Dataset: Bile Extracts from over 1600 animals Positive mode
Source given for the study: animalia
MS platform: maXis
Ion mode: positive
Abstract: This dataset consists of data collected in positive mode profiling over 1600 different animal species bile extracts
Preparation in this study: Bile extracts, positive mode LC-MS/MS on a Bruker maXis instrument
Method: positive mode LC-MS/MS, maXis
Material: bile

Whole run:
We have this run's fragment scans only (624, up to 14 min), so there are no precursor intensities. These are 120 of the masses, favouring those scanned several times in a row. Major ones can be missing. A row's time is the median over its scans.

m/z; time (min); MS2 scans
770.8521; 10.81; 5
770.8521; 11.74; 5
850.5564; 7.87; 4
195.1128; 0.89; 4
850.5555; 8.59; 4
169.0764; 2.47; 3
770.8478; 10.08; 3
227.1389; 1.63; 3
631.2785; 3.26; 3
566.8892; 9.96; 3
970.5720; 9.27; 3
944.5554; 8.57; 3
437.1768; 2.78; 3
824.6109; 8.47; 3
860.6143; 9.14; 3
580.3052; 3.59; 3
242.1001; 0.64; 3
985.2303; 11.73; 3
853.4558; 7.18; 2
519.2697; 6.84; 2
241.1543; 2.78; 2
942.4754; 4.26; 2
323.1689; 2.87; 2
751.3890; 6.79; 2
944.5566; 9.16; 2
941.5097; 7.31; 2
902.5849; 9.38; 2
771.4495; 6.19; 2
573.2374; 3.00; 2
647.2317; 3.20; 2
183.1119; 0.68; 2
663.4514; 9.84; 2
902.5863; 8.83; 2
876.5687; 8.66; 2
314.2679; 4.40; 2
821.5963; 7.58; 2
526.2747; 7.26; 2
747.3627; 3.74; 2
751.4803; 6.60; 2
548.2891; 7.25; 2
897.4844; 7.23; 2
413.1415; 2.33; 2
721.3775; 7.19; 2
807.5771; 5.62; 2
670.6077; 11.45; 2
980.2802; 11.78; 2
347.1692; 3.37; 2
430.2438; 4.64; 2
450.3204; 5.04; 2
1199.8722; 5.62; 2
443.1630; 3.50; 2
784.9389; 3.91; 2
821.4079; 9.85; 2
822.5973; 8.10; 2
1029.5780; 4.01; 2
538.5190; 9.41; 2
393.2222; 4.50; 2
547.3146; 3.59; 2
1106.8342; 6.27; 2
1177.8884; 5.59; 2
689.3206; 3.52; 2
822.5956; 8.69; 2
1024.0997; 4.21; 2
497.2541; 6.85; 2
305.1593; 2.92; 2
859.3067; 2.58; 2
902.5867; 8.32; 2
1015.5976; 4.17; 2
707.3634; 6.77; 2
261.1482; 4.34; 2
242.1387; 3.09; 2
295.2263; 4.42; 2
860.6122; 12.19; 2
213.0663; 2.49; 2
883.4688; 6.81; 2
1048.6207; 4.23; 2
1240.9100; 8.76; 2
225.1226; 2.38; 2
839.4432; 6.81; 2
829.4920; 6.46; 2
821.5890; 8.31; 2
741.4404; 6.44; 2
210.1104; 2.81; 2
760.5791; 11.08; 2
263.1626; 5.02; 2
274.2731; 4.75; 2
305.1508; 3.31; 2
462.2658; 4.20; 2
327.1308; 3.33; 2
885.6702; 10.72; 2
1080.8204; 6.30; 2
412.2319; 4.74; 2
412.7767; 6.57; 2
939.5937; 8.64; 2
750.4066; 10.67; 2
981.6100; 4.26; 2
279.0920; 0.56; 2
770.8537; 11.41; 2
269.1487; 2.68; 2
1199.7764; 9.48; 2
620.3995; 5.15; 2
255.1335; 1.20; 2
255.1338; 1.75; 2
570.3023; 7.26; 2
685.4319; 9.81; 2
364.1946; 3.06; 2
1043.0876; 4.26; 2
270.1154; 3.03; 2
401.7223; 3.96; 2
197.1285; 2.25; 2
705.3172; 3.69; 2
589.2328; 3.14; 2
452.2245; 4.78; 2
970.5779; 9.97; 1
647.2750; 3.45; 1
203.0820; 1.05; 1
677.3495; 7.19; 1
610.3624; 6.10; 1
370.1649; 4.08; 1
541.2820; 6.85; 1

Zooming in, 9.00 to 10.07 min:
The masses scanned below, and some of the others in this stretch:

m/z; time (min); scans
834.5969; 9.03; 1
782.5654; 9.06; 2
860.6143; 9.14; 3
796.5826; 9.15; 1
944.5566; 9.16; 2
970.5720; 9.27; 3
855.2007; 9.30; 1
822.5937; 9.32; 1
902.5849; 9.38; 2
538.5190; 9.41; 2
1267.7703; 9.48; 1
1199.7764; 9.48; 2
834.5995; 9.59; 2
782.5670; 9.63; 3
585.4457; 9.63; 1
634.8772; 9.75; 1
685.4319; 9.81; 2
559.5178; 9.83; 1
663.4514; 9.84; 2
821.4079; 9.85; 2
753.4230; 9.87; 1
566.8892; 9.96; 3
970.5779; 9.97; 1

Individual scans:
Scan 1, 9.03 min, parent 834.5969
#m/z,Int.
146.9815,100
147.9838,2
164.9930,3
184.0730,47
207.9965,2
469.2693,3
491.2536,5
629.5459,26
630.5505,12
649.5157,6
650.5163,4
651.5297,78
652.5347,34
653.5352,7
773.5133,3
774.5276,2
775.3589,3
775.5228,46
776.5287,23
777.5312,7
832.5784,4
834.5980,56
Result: Tentative composition C46H86NNaO8P+. Confidence 0.59. Class: Glycerophospholipids.
Fragment ions:
  834.5980: precursor
  775.5228: C43H77NaO8P+ (loss of C3H9N)
  491.2536: C25H41NaO6P+
  146.9815: C2H5NaO4P+

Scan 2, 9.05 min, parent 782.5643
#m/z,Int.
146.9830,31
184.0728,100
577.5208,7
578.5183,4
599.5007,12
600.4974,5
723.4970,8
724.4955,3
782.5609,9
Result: The ion is C42H82NNaO8P+. Confidence 0.97. Class: Glycerophospholipids.
Fragment ions:
  782.5609: precursor
  723.4970: C39H73NaO8P+ (loss of C3H9N)
  600.4974: C36H67NNaO4+ (loss of C6H15O4P)

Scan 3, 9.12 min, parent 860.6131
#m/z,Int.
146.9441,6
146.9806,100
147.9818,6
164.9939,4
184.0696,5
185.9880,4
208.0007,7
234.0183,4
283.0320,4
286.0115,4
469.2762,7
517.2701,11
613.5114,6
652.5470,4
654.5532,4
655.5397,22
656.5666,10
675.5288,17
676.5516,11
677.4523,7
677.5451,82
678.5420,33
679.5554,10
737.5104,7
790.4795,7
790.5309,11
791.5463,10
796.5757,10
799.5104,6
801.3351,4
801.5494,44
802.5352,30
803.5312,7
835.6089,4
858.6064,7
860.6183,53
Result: Tentative composition C50H87NO8P+. Confidence 0.76. Class: Glycerophospholipids.
Fragment ions:
  860.6183: precursor
  802.5352: C46H77NO8P+ (loss of C4H10)
  801.5494: C47H78O8P+ (loss of C3H9N)
  790.5309: C45H77NO8P+ (loss of C5H10)
  737.5104: C42H74O8P+ (loss of C8H13N)
  677.4523: C39H66O7P+ (loss of C11H21NO)
  655.5397: C39H76O5P+
  654.5532: C39H77NO4P+
  517.2701: C29H42O6P+
  208.0007: C5H7NO6P+
  164.9939: C4H6O5P+

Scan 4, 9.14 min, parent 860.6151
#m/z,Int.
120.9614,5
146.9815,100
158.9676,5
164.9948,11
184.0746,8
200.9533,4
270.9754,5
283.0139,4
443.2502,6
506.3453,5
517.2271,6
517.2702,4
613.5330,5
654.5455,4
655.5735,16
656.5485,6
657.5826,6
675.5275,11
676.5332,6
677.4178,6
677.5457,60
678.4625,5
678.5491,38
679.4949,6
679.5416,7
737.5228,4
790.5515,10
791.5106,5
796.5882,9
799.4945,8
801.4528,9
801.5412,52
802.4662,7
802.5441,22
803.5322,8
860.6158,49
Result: Tentative composition C50H87NO8P+. Confidence 0.76. Class: Glycerophospholipids.
Fragment ions:
  860.6158: precursor
  801.5412: C47H78O8P+ (loss of C3H9N)
  796.5882: C45H83NO8P+ (loss of C5H4)
  790.5515: C49H77NO5P+
  677.4178: C38H62O8P+ (loss of C12H25N)
  675.5275: C38H76O7P+ (loss of C12H11NO)
  657.5826: C43H77O4+
  517.2702: C29H42O6P+
  283.0139: C15H8O4P+
  164.9948: C4H6O5P+
  158.9676: CH4O7P+

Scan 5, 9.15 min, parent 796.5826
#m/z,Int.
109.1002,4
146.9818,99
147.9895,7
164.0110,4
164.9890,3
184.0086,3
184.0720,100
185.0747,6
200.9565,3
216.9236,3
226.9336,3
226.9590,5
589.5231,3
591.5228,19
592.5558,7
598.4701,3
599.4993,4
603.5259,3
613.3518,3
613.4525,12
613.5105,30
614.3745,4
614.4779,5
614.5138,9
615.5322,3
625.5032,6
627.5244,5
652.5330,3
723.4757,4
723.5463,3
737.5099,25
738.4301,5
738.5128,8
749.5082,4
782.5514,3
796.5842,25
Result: Tentative composition C45H83NO8P+.
Fragment ions:
  796.5842: precursor
  737.5099: C42H74O8P+ (loss of C3H9N)
  184.0720: C5H15NO4P+

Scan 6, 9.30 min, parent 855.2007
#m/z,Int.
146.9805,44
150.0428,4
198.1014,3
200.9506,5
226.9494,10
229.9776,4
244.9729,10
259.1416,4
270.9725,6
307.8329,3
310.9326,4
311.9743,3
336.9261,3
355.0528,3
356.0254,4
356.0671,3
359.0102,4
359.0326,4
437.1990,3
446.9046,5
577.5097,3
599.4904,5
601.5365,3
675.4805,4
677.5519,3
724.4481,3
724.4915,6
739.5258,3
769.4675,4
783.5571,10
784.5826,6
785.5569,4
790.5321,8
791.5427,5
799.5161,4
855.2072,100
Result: Tentative composition C42H40NaO18+. A better scan would help confirm this.

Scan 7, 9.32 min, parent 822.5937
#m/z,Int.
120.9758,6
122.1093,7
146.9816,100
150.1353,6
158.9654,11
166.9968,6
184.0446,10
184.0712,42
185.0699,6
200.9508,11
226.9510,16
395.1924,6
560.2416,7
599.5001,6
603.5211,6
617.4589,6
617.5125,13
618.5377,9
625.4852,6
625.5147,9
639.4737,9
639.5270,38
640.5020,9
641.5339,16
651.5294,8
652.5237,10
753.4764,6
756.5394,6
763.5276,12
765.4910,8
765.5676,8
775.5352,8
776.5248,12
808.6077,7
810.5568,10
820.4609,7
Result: Tentative composition C47H85NO8P+. A better scan would help confirm this. Some main peaks are unassigned, so the spectrum may be mixed.

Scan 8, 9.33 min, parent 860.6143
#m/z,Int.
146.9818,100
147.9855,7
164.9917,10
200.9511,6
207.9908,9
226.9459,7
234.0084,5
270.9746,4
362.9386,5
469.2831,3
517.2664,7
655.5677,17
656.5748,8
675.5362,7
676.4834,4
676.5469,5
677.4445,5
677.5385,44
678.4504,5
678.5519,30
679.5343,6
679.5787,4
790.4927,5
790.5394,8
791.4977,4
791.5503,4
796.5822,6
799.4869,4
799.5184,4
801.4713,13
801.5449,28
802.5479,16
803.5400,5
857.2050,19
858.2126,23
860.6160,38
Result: Tentative composition C50H87NO8P+.

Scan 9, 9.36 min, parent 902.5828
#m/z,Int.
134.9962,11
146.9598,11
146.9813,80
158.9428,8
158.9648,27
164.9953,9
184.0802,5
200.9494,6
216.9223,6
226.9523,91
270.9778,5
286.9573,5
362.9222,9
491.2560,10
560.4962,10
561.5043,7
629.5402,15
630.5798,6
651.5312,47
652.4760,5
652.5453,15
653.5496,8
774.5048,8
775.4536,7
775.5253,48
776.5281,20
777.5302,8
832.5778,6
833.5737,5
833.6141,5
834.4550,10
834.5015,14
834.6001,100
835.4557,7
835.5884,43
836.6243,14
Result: Tentative composition C49H86NNaO10P+. Another ion of the same compound would help confirm this. Confidence 0.59.
Fragment ions:
  775.4536: C41H69NaO10P+ (loss of C8H17N)
  184.0802: C5H14NO6+
  146.9813: C2H5NaO4P+

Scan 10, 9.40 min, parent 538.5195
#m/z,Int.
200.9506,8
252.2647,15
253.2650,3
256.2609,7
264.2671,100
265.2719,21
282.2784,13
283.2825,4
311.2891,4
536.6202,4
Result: Lipid: Cer 18:1;O2/16:0 (C34H67NO3, [M+H]+).
Fragment ions:
  282.2784: C18H36NO+
  264.2671: C18H34N+

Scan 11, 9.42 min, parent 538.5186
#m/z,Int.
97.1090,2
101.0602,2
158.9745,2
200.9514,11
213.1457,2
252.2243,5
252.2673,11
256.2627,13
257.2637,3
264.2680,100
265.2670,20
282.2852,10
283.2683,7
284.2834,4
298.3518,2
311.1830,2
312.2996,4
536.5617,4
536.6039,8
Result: Likely the lipid Cer 34:1;O2 (C34H67NO3, [M+H]+). A better scan would help confirm this. Confidence 0.72.
Fragment ions:
  264.2680: C18H34N+
  256.2627: C16H34NO+
  252.2673: C17H34N+

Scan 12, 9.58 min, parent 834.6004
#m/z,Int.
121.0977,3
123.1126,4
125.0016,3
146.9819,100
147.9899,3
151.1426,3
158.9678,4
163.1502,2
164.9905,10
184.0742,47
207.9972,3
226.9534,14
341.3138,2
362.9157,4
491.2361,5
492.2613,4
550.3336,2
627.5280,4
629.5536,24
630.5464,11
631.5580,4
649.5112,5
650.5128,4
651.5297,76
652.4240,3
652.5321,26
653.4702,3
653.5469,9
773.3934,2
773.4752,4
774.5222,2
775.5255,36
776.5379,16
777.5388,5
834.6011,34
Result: Tentative composition C46H86NNaO8P+. Confidence 0.59. Class: Glycerophospholipids.
Fragment ions:
  834.6011: precursor
  775.5255: C43H77NaO8P+ (loss of C3H9N)
  146.9819: C2H5NaO4P+

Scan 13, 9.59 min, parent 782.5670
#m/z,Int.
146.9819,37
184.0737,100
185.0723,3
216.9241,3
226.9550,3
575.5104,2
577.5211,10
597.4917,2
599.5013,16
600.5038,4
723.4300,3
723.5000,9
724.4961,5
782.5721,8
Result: The ion is C42H82NNaO8P+. Confidence 0.97.
Fragment ions:
  782.5721: precursor
  723.5000: C39H73NaO8P+ (loss of C3H9N)
  146.9819: C2H5NaO4P+

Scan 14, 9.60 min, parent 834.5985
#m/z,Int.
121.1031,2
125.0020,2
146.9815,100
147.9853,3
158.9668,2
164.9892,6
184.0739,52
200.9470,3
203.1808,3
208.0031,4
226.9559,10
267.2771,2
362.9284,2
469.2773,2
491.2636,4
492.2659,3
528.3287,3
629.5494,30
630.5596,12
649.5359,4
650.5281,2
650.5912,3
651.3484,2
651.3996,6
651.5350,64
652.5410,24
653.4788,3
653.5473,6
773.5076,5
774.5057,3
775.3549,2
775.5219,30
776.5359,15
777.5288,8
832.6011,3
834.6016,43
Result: Tentative composition C46H86NNaO8P+. Confidence 0.59. Class: Glycerophospholipids.
Fragment ions:
  834.6016: precursor
  775.5219: C43H77NaO8P+ (loss of C3H9N)
  651.3996: C34H61NaO8P+ (loss of C12H25N)
  146.9815: C2H5NaO4P+

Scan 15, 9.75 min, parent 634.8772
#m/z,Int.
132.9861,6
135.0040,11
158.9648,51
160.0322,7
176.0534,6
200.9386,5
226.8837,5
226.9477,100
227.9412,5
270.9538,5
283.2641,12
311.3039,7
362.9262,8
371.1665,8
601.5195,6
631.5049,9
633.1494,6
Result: Reads as salt cluster ion. A better scan would help confirm this. Confidence 0.78.

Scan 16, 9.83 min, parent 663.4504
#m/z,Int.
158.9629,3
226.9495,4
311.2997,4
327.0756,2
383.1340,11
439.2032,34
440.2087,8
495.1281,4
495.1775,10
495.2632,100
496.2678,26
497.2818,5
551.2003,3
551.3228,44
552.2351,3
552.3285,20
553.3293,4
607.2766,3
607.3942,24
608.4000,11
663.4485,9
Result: Level 2: Tris(2,4-di-tert-butylphenyl)phosphate | C42H63O4P | [M+H]+ | CC(C)(C)c1ccc(OP(=O)(Oc2ccc(C(C)(C)C)cc2C(C)(C)C)Oc2ccc(C(C)(C)C)cc2C(C)(C)C)c(C(C)(C)C)c1 Isomers are not excluded.
Fragment ions:
  663.4485: precursor
  607.3942: C38H56O4P+ (loss of C4H8)
  495.2632: C30H40O4P+ (loss of C12H24)
  439.2032: C26H32O4P+
  327.0756: C18H16O4P+

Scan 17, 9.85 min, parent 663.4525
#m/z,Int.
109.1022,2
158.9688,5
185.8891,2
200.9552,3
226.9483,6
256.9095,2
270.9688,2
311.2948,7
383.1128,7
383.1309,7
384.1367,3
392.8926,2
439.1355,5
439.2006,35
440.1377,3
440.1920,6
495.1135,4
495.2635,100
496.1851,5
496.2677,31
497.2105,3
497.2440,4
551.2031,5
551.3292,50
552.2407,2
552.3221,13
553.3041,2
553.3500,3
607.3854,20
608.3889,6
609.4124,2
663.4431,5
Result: Likely Tris(2,4-di-tert-butylphenyl)phosphate, CC(C)(C)c1ccc(OP(=O)(Oc2ccc(C(C)(C)C)cc2C(C)(C)C)Oc2ccc(C(C)(C)C)cc2C(C)(C)C)c(C(C)(C)C)c1 (C42H63O4P, [M+H]+). Confidence 0.80. Class: Organic phosphoric acids and derivatives.
Chance of each structure for C42H63O4P [M+H]+:
  0.80 Tris(2,4-di-tert-butylphenyl)phosphate, CC(C)(C)c1ccc(OP(=O)(Oc2ccc(C(C)(C)C)cc2C(C)(C)C)Oc2ccc(C(C)(C)C)cc2C(C)(C)C)c(C(C)(C)C)c1
  0.20 not listed
Fragment ions:
  607.3854: C38H56O4P+ (loss of C4H8)
  551.3292: C34H48O4P+ (loss of C8H16)
  495.2635: C30H40O4P+ (loss of C12H24)
  439.2006: C26H32O4P+

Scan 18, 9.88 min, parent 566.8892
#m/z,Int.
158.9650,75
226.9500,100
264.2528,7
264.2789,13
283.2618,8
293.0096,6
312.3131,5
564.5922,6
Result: Reads as salt cluster ion. Confidence 0.86.

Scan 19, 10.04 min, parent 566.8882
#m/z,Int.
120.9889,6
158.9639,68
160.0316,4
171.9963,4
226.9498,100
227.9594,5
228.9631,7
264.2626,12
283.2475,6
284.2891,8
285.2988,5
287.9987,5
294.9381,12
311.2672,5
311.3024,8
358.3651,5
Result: Reads as salt cluster ion. A better scan would help confirm this. Confidence 0.78.

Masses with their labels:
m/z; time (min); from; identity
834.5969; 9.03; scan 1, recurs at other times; tentatively C46H86NNaO8P+ (perhaps background, or a peak's tail)
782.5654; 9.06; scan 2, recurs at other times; C42H82NNaO8P+ (perhaps background, or a peak's tail)
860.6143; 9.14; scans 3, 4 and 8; tentatively C50H87NO8P+
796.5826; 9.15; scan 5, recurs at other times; tentatively C45H83NO8P+ (perhaps background, or a peak's tail)
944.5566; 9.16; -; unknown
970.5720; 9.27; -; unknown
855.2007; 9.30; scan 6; tentatively C42H40NaO18+
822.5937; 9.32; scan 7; tentatively C47H85NO8P+ (the spectrum may be mixed)
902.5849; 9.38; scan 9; tentatively C49H86NNaO10P+
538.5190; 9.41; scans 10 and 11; Cer 18:1;O2/16:0, C34H67NO3 [M+H]+
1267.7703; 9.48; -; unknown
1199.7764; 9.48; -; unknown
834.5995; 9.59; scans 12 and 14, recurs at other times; tentatively C46H86NNaO8P+ (perhaps background, or a peak's tail)
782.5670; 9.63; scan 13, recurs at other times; C42H82NNaO8P+ (perhaps background, or a peak's tail)
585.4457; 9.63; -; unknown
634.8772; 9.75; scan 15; probably a salt cluster ion
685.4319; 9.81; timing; probably [M+Na]+ of the molecule that gives 663.4514 (putatively Tris(2,4-di-tert-butylphenyl)phosphate), usually a lab contaminant
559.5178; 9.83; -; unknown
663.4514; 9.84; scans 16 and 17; putatively Tris(2,4-di-tert-butylphenyl)phosphate, C42H63O4P [M+H]+, usually a lab contaminant
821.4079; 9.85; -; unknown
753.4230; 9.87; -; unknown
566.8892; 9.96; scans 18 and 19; probably a salt cluster ion
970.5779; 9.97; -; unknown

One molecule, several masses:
- At 9.84 min, 2 masses probably come from one molecule, putatively Tris(2,4-di-tert-butylphenyl)phosphate (C42H63O4P), usually a lab contaminant: 663.4514 [M+H]+ and 685.4319 [M+Na]+.